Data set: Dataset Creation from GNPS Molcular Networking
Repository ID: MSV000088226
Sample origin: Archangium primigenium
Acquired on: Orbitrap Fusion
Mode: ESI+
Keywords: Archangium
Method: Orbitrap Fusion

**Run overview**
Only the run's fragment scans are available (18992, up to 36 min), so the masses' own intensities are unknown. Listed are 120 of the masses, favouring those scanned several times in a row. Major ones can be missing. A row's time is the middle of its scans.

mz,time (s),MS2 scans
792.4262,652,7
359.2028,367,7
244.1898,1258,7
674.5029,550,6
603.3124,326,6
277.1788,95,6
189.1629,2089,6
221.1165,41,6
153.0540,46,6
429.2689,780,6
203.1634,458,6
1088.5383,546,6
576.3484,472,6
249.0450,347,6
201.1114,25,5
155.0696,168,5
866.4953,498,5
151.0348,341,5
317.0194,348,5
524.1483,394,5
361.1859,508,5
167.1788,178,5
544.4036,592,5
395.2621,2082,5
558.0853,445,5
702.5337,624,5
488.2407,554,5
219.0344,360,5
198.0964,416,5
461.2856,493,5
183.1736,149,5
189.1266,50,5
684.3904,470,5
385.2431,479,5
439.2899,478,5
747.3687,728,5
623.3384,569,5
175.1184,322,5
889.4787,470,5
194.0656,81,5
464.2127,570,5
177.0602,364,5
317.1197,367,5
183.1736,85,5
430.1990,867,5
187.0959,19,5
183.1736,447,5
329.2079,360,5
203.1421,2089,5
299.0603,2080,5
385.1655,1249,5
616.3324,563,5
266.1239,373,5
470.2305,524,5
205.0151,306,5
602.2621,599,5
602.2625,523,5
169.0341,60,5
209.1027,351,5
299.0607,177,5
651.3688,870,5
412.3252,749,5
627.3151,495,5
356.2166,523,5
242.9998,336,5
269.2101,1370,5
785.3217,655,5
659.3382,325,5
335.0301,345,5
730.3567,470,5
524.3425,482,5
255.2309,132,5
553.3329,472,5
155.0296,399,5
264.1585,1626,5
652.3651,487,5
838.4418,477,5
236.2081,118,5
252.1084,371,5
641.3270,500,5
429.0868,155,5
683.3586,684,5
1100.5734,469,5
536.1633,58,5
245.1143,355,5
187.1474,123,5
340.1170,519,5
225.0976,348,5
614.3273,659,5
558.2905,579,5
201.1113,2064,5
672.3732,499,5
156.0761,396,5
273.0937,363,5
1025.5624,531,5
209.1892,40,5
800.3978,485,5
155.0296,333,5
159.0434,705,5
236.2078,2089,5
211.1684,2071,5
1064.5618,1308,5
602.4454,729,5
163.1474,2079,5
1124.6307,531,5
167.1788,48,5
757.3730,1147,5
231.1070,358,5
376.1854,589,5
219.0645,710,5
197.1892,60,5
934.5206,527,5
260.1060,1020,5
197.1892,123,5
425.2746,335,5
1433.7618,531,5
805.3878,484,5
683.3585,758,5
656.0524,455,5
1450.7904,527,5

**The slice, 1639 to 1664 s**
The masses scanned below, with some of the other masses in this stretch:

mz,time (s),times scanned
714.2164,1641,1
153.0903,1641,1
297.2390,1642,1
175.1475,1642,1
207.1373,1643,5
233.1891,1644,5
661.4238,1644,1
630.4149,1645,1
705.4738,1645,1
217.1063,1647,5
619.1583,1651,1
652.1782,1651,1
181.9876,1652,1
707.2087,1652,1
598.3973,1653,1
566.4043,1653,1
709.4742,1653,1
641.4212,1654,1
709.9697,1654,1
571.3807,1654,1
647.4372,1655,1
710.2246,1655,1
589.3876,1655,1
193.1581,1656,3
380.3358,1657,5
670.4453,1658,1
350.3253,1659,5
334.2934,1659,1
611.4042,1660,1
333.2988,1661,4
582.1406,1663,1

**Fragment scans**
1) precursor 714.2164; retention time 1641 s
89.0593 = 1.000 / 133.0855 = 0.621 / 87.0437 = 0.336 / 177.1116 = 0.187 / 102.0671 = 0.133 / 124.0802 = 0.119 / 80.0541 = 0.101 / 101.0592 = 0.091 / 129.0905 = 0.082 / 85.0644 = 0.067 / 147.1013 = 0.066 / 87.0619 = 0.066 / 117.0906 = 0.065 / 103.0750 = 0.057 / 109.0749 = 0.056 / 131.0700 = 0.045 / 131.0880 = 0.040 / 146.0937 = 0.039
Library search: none. Tentative formulas, best first: C38H36NO13+, score 0.33. Low-mass fragments fit 147.1013 C7H15O3+, 133.0855 C6H13O3+, 129.0905 C7H13O2+, 117.0906 C6H13O2+, 103.0750 C5H11O2+, 101.0592 C5H9O2+, 89.0593 C4H9O2+, 87.0437 C4H7O2+, 85.0644 C5H9O+.

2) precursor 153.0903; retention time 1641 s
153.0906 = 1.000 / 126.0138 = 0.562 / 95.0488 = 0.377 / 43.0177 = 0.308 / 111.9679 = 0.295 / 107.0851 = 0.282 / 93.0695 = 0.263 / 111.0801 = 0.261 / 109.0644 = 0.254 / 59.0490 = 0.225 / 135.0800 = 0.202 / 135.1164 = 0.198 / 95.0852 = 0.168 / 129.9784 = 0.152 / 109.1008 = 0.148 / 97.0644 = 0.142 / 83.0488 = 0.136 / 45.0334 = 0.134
C9H13O2+; most likely C9H12O2 as [M+H]+. No structure assigned. (p = 0.94).
Peaks:
43.0177 C2H3O+
45.0334 C2H5O+
59.0490 C3H7O+ (loss of C6H6O)
83.0488 C5H7O+ (loss of C4H6O)
93.0695 C7H9+ (loss of C2H4O2)
95.0488 C6H7O+ (loss of C3H6O)
95.0852 C7H11+ (loss of C2H2O2)
97.0644 C6H9O+ (loss of C3H4O)
107.0851 C8H11+ (loss of CH2O2)
109.0644 C7H9O+ (loss of C2H4O)
109.1008 C8H13+ (loss of CO2)
111.0801 C7H11O+ (loss of C2H2O)
135.0800 C9H11O+ (loss of H2O)
153.0906 C9H13O2+ precursor

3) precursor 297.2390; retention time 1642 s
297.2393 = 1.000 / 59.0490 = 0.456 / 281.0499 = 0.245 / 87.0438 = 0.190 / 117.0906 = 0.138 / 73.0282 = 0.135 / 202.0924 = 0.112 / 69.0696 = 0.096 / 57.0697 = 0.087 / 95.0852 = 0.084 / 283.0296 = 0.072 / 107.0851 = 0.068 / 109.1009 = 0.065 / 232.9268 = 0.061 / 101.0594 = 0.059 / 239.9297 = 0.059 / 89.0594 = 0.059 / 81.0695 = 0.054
Tentative composition C16H34NaO3+. This ion alone may not settle the call. (p = 0.71).
Peaks:
57.0697 C4H9+
59.0490 C3H7O+
69.0696 C5H9+
73.0282 C3H5O2+
81.0695 C6H9+
87.0438 C4H7O2+
95.0852 C7H11+
101.0594 C5H9O2+
107.0851 C8H11+
109.1009 C8H13+
117.0906 C6H13O2+
297.2393 C16H34NaO3+ precursor

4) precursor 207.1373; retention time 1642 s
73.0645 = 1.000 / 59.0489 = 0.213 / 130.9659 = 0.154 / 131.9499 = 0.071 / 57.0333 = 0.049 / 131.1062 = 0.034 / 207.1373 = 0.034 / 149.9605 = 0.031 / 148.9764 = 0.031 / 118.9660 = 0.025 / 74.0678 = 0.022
Tentative composition C13H19O2+. (p = 0.84).
Peaks:
57.0333 C3H5O+
59.0489 C3H7O+
73.0645 C4H9O+
207.1373 C13H19O2+ precursor

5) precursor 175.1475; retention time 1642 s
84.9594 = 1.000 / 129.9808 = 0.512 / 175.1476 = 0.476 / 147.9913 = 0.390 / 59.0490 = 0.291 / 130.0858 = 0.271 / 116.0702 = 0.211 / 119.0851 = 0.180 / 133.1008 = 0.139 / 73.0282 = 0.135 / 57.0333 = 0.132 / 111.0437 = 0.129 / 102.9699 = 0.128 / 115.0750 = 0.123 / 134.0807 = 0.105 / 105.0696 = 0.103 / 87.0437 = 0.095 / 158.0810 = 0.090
The ion is C13H19+. This ion alone may not settle the call. Some main peaks are unassigned, so the spectrum may be mixed.

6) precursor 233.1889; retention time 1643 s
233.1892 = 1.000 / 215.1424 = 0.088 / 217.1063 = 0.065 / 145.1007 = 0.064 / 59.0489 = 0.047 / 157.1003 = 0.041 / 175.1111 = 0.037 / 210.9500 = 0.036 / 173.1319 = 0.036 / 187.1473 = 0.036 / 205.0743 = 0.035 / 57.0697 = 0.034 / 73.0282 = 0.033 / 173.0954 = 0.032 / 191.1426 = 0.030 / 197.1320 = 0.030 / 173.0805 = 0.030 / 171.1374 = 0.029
Tentative composition C16H25O+. A better scan would help confirm this. (p = 0.86).
Peaks:
57.0697 C4H9+
59.0489 C3H7O+
145.1007 C11H13+ (loss of C5H12O)
173.1319 C13H17+ (loss of C3H8O)
175.1111 C12H15O+ (loss of C4H10)
187.1473 C14H19+ (loss of C2H6O)
191.1426 C13H19O+ (loss of C3H6)
233.1892 C16H25O+ precursor

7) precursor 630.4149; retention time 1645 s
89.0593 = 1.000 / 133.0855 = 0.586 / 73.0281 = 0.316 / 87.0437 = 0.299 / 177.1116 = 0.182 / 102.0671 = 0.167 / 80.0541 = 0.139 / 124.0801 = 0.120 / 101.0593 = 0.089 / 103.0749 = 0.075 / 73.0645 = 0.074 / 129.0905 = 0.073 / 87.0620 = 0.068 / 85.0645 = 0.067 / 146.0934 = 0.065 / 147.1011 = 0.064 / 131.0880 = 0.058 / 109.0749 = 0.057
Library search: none. Formula: undetermined. Low-mass fragments fit 147.1011 C7H15O3+, 133.0855 C6H13O3+, 129.0905 C7H13O2+, 103.0749 C5H11O2+, 101.0593 C5H9O2+, 89.0593 C4H9O2+, 87.0437 C4H7O2+, 85.0645 C5H9O+, 73.0645 C4H9O+, 73.0281 C3H5O2+.

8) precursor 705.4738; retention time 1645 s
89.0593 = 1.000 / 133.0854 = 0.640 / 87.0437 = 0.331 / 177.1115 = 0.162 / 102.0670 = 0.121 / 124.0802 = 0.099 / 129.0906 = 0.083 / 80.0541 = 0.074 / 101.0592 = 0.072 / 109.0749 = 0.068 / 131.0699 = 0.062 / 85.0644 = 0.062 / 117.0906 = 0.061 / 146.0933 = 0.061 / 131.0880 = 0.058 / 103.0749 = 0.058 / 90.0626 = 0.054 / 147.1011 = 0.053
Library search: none. Tentative formulas, best first: C37H69O12+, score 0.20. Low-mass fragments fit 147.1011 C7H15O3+, 133.0854 C6H13O3+, 131.0699 C6H11O3+, 129.0906 C7H13O2+, 117.0906 C6H13O2+, 103.0749 C5H11O2+, 101.0592 C5H9O2+, 89.0593 C4H9O2+, 87.0437 C4H7O2+, 85.0644 C5H9O+.

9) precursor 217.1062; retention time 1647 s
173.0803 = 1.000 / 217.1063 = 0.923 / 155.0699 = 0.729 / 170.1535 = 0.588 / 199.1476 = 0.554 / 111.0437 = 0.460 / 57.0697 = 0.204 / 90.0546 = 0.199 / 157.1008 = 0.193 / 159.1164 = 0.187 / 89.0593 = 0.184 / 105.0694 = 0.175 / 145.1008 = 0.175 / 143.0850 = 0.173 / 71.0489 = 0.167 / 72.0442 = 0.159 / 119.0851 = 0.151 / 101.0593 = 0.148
Tentatively Lactone G (AA-DEG), O=C1CCCCC(=O)OCCOCCO1 or a related isomer (C10H16O5, [M+H]+). (p = 0.53).
Chance of each structure for C10H16O5 [M+H]+:
Lactone G (AA-DEG), O=C1CCCCC(=O)OCCOCCO1 25%
none of these 75%
Peaks:
57.0697 C4H9+
71.0489 C4H7O+
89.0593 C4H9O2+
101.0593 C5H9O2+
105.0694 C8H9+
111.0437 C6H7O2+
119.0851 C9H11+
155.0699 C8H11O3+ (loss of C2H6O2)
173.0803 C8H13O4+ (loss of C2H4O)
217.1063 C10H17O5+ precursor

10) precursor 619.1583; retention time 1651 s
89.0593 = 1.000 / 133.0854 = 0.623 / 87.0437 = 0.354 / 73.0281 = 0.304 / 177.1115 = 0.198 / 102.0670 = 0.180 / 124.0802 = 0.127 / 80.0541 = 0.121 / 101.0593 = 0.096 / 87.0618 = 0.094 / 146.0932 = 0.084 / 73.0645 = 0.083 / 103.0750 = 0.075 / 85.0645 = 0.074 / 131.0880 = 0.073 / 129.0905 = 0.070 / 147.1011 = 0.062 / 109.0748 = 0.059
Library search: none. Tentative formulas, best first: C36H27O10+, score 0.21. Low-mass fragments fit 147.1011 C7H15O3+, 133.0854 C6H13O3+, 129.0905 C7H13O2+, 103.0750 C5H11O2+, 101.0593 C5H9O2+, 89.0593 C4H9O2+, 87.0437 C4H7O2+, 85.0645 C5H9O+, 73.0645 C4H9O+, 73.0281 C3H5O2+.

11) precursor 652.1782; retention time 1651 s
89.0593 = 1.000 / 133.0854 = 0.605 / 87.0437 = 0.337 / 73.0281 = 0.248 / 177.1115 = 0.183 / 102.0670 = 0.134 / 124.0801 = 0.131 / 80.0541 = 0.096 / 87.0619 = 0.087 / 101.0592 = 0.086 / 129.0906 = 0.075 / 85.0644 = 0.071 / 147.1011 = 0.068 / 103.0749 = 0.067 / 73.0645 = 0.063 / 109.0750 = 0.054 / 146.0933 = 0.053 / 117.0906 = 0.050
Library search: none. Tentative formulas, best first: C36H30NO11+, score 0.32. Low-mass fragments fit 147.1011 C7H15O3+, 133.0854 C6H13O3+, 129.0906 C7H13O2+, 103.0749 C5H11O2+, 101.0592 C5H9O2+, 89.0593 C4H9O2+, 87.0437 C4H7O2+, 85.0644 C5H9O+, 73.0645 C4H9O+, 73.0281 C3H5O2+.

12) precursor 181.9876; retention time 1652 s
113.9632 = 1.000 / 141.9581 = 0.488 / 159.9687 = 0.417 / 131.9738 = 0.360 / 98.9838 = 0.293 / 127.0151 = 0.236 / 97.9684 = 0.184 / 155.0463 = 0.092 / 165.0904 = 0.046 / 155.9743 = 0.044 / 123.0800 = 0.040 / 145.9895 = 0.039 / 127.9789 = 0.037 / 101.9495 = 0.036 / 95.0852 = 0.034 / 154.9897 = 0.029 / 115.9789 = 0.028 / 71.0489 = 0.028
Reads as inorganic or metal-containing ion. (p = 0.80)

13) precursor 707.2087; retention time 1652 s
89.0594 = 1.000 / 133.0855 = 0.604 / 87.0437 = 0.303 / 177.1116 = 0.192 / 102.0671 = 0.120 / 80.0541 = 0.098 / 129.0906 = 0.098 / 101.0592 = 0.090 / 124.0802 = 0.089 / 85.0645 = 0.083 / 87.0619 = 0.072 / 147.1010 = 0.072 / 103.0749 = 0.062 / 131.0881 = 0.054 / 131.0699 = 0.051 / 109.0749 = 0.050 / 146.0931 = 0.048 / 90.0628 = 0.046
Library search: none. Tentative formulas, best first: C40H35O12+, score 0.43. Low-mass fragments fit 147.1010 C7H15O3+, 133.0855 C6H13O3+, 131.0699 C6H11O3+, 129.0906 C7H13O2+, 103.0749 C5H11O2+, 101.0592 C5H9O2+, 89.0594 C4H9O2+, 87.0437 C4H7O2+, 85.0645 C5H9O+.

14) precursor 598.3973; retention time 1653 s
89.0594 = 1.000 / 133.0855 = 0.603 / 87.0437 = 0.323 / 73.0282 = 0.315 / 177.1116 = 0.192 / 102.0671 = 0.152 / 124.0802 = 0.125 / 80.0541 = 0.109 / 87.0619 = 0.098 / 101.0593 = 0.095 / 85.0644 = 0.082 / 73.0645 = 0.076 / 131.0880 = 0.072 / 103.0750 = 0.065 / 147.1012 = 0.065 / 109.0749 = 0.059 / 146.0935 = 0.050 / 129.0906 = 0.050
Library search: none. Formula: undetermined. Low-mass fragments fit 147.1012 C7H15O3+, 133.0855 C6H13O3+, 103.0750 C5H11O2+, 101.0593 C5H9O2+, 89.0594 C4H9O2+, 87.0437 C4H7O2+, 85.0644 C5H9O+, 73.0645 C4H9O+, 73.0282 C3H5O2+.

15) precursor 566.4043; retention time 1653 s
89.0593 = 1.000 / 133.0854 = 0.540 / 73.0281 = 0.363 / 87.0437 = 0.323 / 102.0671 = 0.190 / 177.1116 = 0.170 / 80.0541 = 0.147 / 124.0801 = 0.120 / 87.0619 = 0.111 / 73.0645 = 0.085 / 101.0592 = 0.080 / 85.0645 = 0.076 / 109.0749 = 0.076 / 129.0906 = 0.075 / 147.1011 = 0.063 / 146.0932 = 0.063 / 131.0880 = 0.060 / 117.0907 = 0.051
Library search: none. Tentative formulas, best first: C32H56NO7+, score 0.19. Low-mass fragments fit 147.1011 C7H15O3+, 133.0854 C6H13O3+, 129.0906 C7H13O2+, 117.0907 C6H13O2+, 101.0592 C5H9O2+, 89.0593 C4H9O2+, 87.0437 C4H7O2+, 85.0645 C5H9O+, 73.0645 C4H9O+, 73.0281 C3H5O2+.

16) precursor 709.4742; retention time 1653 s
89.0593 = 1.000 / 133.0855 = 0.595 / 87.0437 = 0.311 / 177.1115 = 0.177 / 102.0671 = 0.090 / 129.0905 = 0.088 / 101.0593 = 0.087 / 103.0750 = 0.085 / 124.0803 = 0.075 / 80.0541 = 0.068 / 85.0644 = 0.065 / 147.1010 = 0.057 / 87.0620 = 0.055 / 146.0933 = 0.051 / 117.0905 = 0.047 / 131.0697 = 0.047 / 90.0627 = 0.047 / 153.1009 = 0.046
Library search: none. Formula: undetermined. Low-mass fragments fit 147.1010 C7H15O3+, 133.0855 C6H13O3+, 129.0905 C7H13O2+, 103.0750 C5H11O2+, 101.0593 C5H9O2+, 89.0593 C4H9O2+, 87.0437 C4H7O2+, 85.0644 C5H9O+.

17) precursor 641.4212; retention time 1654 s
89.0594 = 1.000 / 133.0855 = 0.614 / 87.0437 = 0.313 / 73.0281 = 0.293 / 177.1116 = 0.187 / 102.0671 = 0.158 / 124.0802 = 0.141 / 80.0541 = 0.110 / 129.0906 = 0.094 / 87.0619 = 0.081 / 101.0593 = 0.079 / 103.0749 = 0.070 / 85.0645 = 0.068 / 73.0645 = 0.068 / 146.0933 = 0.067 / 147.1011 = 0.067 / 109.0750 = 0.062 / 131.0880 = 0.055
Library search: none. Tentative formulas, best first: C33H62NaO10+, score 0.15. Low-mass fragments fit 147.1011 C7H15O3+, 133.0855 C6H13O3+, 129.0906 C7H13O2+, 103.0749 C5H11O2+, 101.0593 C5H9O2+, 89.0594 C4H9O2+, 87.0437 C4H7O2+, 85.0645 C5H9O+, 73.0645 C4H9O+, 73.0281 C3H5O2+.

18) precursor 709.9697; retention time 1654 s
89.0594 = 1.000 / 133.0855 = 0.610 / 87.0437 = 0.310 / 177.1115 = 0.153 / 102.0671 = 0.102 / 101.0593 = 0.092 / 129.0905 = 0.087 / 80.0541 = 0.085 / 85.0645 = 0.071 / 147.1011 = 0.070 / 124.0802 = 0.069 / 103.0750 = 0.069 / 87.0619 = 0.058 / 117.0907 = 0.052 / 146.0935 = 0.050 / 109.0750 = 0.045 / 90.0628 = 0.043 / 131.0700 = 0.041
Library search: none. Formula: undetermined. Low-mass fragments fit 147.1011 C7H15O3+, 133.0855 C6H13O3+, 129.0905 C7H13O2+, 117.0907 C6H13O2+, 103.0750 C5H11O2+, 101.0593 C5H9O2+, 89.0594 C4H9O2+, 87.0437 C4H7O2+, 85.0645 C5H9O+.

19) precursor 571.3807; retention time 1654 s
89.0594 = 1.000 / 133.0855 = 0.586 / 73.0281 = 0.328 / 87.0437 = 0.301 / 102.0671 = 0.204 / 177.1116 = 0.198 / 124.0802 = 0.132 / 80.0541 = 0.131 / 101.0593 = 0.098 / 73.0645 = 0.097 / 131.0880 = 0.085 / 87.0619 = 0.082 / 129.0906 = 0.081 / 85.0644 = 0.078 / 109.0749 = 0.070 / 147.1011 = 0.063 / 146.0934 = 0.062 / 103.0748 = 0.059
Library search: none. Tentative formulas, best first: C31H55O9+, score 0.21. Low-mass fragments fit 147.1011 C7H15O3+, 133.0855 C6H13O3+, 129.0906 C7H13O2+, 103.0748 C5H11O2+, 101.0593 C5H9O2+, 89.0594 C4H9O2+, 87.0437 C4H7O2+, 85.0644 C5H9O+, 73.0645 C4H9O+, 73.0281 C3H5O2+.

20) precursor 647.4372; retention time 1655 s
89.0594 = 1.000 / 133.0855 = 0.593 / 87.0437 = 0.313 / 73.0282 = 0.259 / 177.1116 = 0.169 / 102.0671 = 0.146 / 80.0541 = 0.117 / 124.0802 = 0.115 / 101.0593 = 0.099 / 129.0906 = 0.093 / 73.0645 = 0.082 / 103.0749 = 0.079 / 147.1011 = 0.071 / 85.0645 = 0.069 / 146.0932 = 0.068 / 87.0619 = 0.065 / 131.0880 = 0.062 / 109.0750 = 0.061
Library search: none. Formula: undetermined. Low-mass fragments fit 147.1011 C7H15O3+, 133.0855 C6H13O3+, 129.0906 C7H13O2+, 103.0749 C5H11O2+, 101.0593 C5H9O2+, 89.0594 C4H9O2+, 87.0437 C4H7O2+, 85.0645 C5H9O+, 73.0645 C4H9O+, 73.0282 C3H5O2+.

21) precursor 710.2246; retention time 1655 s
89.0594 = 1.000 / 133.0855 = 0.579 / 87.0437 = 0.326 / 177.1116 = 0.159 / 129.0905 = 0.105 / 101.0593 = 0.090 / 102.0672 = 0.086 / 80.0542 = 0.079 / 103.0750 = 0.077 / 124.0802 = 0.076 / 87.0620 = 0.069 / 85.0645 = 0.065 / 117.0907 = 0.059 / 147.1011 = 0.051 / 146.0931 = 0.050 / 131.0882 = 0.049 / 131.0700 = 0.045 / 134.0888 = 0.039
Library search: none. Tentative formulas, best first: C32H40NO17+, score 0.19. Low-mass fragments fit 147.1011 C7H15O3+, 133.0855 C6H13O3+, 129.0905 C7H13O2+, 117.0907 C6H13O2+, 103.0750 C5H11O2+, 101.0593 C5H9O2+, 89.0594 C4H9O2+, 87.0437 C4H7O2+, 85.0645 C5H9O+.

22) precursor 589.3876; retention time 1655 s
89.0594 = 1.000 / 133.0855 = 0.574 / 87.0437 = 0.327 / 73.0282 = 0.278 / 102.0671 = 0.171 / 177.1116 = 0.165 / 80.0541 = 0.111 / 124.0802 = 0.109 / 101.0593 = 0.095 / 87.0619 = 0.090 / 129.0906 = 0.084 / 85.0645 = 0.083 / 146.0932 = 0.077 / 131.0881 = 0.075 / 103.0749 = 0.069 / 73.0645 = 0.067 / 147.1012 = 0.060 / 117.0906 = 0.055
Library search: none. Formula: undetermined. Low-mass fragments fit 147.1012 C7H15O3+, 133.0855 C6H13O3+, 129.0906 C7H13O2+, 117.0906 C6H13O2+, 103.0749 C5H11O2+, 101.0593 C5H9O2+, 89.0594 C4H9O2+, 87.0437 C4H7O2+, 85.0645 C5H9O+, 73.0645 C4H9O+, 73.0282 C3H5O2+.

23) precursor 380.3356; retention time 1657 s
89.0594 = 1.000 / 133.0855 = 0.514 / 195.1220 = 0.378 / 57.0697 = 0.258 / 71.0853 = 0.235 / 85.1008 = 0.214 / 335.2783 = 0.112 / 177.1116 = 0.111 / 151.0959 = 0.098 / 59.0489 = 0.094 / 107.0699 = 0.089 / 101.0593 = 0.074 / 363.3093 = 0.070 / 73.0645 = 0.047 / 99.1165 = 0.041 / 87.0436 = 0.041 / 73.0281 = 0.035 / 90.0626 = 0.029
[M+NH4]+ of C20H42O5; probably 3,6,9,12-Tetraoxatetracosan-1-ol, CCCCCCCCCCCCOCCOCCOCCOCCO or a near isomer. (p = 0.79). Likely class: Organooxygen compounds.
Peaks:
57.0697 C4H9+
59.0489 C3H7O+
71.0853 C5H11+
73.0645 C4H9O+
85.1008 C6H13+
87.0436 C4H7O2+
99.1165 C7H15+
101.0593 C5H9O2+
107.0699 C4H11O3+
151.0959 C6H15O4+
195.1220 C8H19O5+
335.2783 C18H39O5+ (loss of C2H7N)
363.3093 C20H43O5+ (loss of NH3)

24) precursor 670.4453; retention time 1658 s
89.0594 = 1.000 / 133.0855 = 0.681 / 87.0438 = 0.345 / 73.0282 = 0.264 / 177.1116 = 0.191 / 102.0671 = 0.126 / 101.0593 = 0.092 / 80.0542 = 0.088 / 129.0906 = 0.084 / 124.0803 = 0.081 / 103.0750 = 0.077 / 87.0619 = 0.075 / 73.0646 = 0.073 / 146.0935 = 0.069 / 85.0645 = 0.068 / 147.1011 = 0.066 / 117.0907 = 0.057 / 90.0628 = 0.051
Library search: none. Formula: undetermined. Low-mass fragments fit 147.1011 C7H15O3+, 133.0855 C6H13O3+, 129.0906 C7H13O2+, 117.0907 C6H13O2+, 103.0750 C5H11O2+, 101.0593 C5H9O2+, 89.0594 C4H9O2+, 87.0438 C4H7O2+, 85.0645 C5H9O+, 73.0646 C4H9O+, 73.0282 C3H5O2+.

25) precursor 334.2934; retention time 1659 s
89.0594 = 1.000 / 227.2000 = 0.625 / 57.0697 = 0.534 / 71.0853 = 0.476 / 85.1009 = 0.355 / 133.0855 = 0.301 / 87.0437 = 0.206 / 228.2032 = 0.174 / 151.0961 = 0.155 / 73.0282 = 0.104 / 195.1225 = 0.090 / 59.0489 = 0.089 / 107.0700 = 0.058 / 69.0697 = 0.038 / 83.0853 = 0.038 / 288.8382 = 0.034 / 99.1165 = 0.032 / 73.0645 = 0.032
Tentative composition C18H40NO4+. (p = 0.59).
Chance of each structure for C18H36O4 [M+NH4]+:
2-[2-(2-dodec-1-enoxyethoxy)ethoxy]ethanol, CCCCCCCCCCC=COCCOCCOCCO 25%
none of these 75%
Peaks:
57.0697 C4H9+
59.0489 C3H7O+
71.0853 C5H11+
73.0282 C3H5O2+
85.1009 C6H13+
87.0437 C4H7O2+
107.0700 C4H11O3+
151.0961 C6H15O4+

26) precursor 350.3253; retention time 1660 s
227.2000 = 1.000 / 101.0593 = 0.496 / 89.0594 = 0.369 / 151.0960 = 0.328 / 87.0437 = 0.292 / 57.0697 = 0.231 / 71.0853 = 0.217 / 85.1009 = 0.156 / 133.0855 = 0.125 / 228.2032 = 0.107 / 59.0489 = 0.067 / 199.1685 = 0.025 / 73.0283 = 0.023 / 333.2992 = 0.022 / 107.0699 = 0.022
C19H44NO4+; most likely C19H40O4 as [M+NH4]+. No structure assigned. (p = 0.88). Likely class: Organooxygen compounds.
Chance of each structure for C19H40O4 [M+NH4]+:
2-[2-(2-tridecoxyethoxy)ethoxy]ethanol, CCCCCCCCCCCCCOCCOCCOCCO 45%
2-[2-[2-(11-methyldodecoxy)ethoxy]ethoxy]ethanol, CC(C)CCCCCCCCCCOCCOCCOCCO 5%
none of these 50%
Peaks:
57.0697 C4H9+
59.0489 C3H7O+
71.0853 C5H11+
85.1009 C6H13+
87.0437 C4H7O2+
101.0593 C5H9O2+
151.0960 C6H15O4+

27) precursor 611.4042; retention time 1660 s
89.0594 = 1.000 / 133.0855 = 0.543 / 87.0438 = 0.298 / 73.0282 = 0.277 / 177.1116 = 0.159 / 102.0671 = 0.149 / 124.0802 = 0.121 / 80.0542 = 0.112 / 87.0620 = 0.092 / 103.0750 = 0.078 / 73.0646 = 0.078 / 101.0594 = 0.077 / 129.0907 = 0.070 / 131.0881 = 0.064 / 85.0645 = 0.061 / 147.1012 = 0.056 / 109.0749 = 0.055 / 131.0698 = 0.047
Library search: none. Formula: undetermined. Low-mass fragments fit 147.1012 C7H15O3+, 133.0855 C6H13O3+, 129.0907 C7H13O2+, 103.0750 C5H11O2+, 101.0594 C5H9O2+, 89.0594 C4H9O2+, 87.0438 C4H7O2+, 85.0645 C5H9O+, 73.0646 C4H9O+, 73.0282 C3H5O2+.

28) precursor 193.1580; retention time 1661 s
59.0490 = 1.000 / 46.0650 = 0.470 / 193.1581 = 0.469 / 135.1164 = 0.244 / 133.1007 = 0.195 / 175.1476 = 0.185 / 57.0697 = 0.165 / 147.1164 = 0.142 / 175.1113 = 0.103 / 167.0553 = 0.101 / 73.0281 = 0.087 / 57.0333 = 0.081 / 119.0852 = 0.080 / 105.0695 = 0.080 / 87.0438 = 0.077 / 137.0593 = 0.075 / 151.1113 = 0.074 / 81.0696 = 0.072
C13H21O+; most likely C13H20O as [M+H]+. No structure assigned. (p = 0.80).
Peaks:
57.0333 C3H5O+
57.0697 C4H9+
59.0490 C3H7O+
81.0696 C6H9+
105.0695 C8H9+ (loss of C5H12O)
119.0852 C9H11+ (loss of C4H10O)
133.1007 C10H13+ (loss of C3H8O)
135.1164 C10H15+ (loss of C3H6O)
147.1164 C11H15+ (loss of C2H6O)
151.1113 C10H15O+ (loss of C3H6)
175.1476 C13H19+ (loss of H2O)
193.1581 C13H21O+ precursor

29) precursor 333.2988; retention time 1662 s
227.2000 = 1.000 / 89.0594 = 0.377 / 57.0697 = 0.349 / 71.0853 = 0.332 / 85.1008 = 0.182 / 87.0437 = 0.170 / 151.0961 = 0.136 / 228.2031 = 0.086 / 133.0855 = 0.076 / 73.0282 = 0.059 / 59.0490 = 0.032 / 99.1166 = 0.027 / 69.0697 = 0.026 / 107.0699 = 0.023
The ion is C19H41O4+. (p = 0.98). Likely class: Organooxygen compounds.
Peaks:
57.0697 C4H9+
71.0853 C5H11+
73.0282 C3H5O2+
85.1008 C6H13+
87.0437 C4H7O2+
151.0961 C6H15O4+

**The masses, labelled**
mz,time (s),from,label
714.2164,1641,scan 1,unassigned
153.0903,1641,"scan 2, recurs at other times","probably C9H12O2 [M+H]+ (perhaps background, or a peak's tail)"
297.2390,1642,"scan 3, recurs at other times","tentatively C16H34NaO3+ (perhaps background, or a peak's tail)"
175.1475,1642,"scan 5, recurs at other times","probably C13H19+ (the spectrum may be mixed) (perhaps background, or a peak's tail)"
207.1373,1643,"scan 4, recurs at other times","tentatively C13H19O2+ (perhaps background, or a peak's tail)"
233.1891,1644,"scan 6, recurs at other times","tentatively C16H25O+ (perhaps background, or a peak's tail)"
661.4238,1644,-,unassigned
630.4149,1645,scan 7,unassigned
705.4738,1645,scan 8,unassigned
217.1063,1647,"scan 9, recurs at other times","tentatively Lactone G (AA-DEG) or an isomer, C10H16O5 [M+H]+, usually a lab contaminant (perhaps background, or a peak's tail)"
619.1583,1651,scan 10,unassigned
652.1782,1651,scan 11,unassigned
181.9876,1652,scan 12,probably an inorganic or metal-containing ion
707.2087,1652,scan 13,unassigned
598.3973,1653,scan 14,unassigned
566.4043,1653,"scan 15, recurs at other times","unassigned (perhaps background, or a peak's tail)"
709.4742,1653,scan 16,unassigned
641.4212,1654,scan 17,unassigned
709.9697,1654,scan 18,unassigned
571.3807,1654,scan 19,unassigned
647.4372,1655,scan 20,unassigned
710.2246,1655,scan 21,unassigned
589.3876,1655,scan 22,unassigned
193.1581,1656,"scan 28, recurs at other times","probably C13H20O [M+H]+ (perhaps background, or a peak's tail)"
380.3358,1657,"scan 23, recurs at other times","likely 3,6,9,12-Tetraoxatetracosan-1-ol or an isomer, C20H42O5 [M+NH4]+, usually a lab contaminant (perhaps background, or a peak's tail)"
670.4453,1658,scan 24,unassigned
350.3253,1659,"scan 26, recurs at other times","probably C19H40O4 [M+NH4]+ (perhaps background, or a peak's tail)"
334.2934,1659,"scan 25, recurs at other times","tentatively C18H40NO4+ (perhaps background, or a peak's tail)"
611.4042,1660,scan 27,unassigned
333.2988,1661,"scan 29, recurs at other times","C19H41O4+ (perhaps background, or a peak's tail)"
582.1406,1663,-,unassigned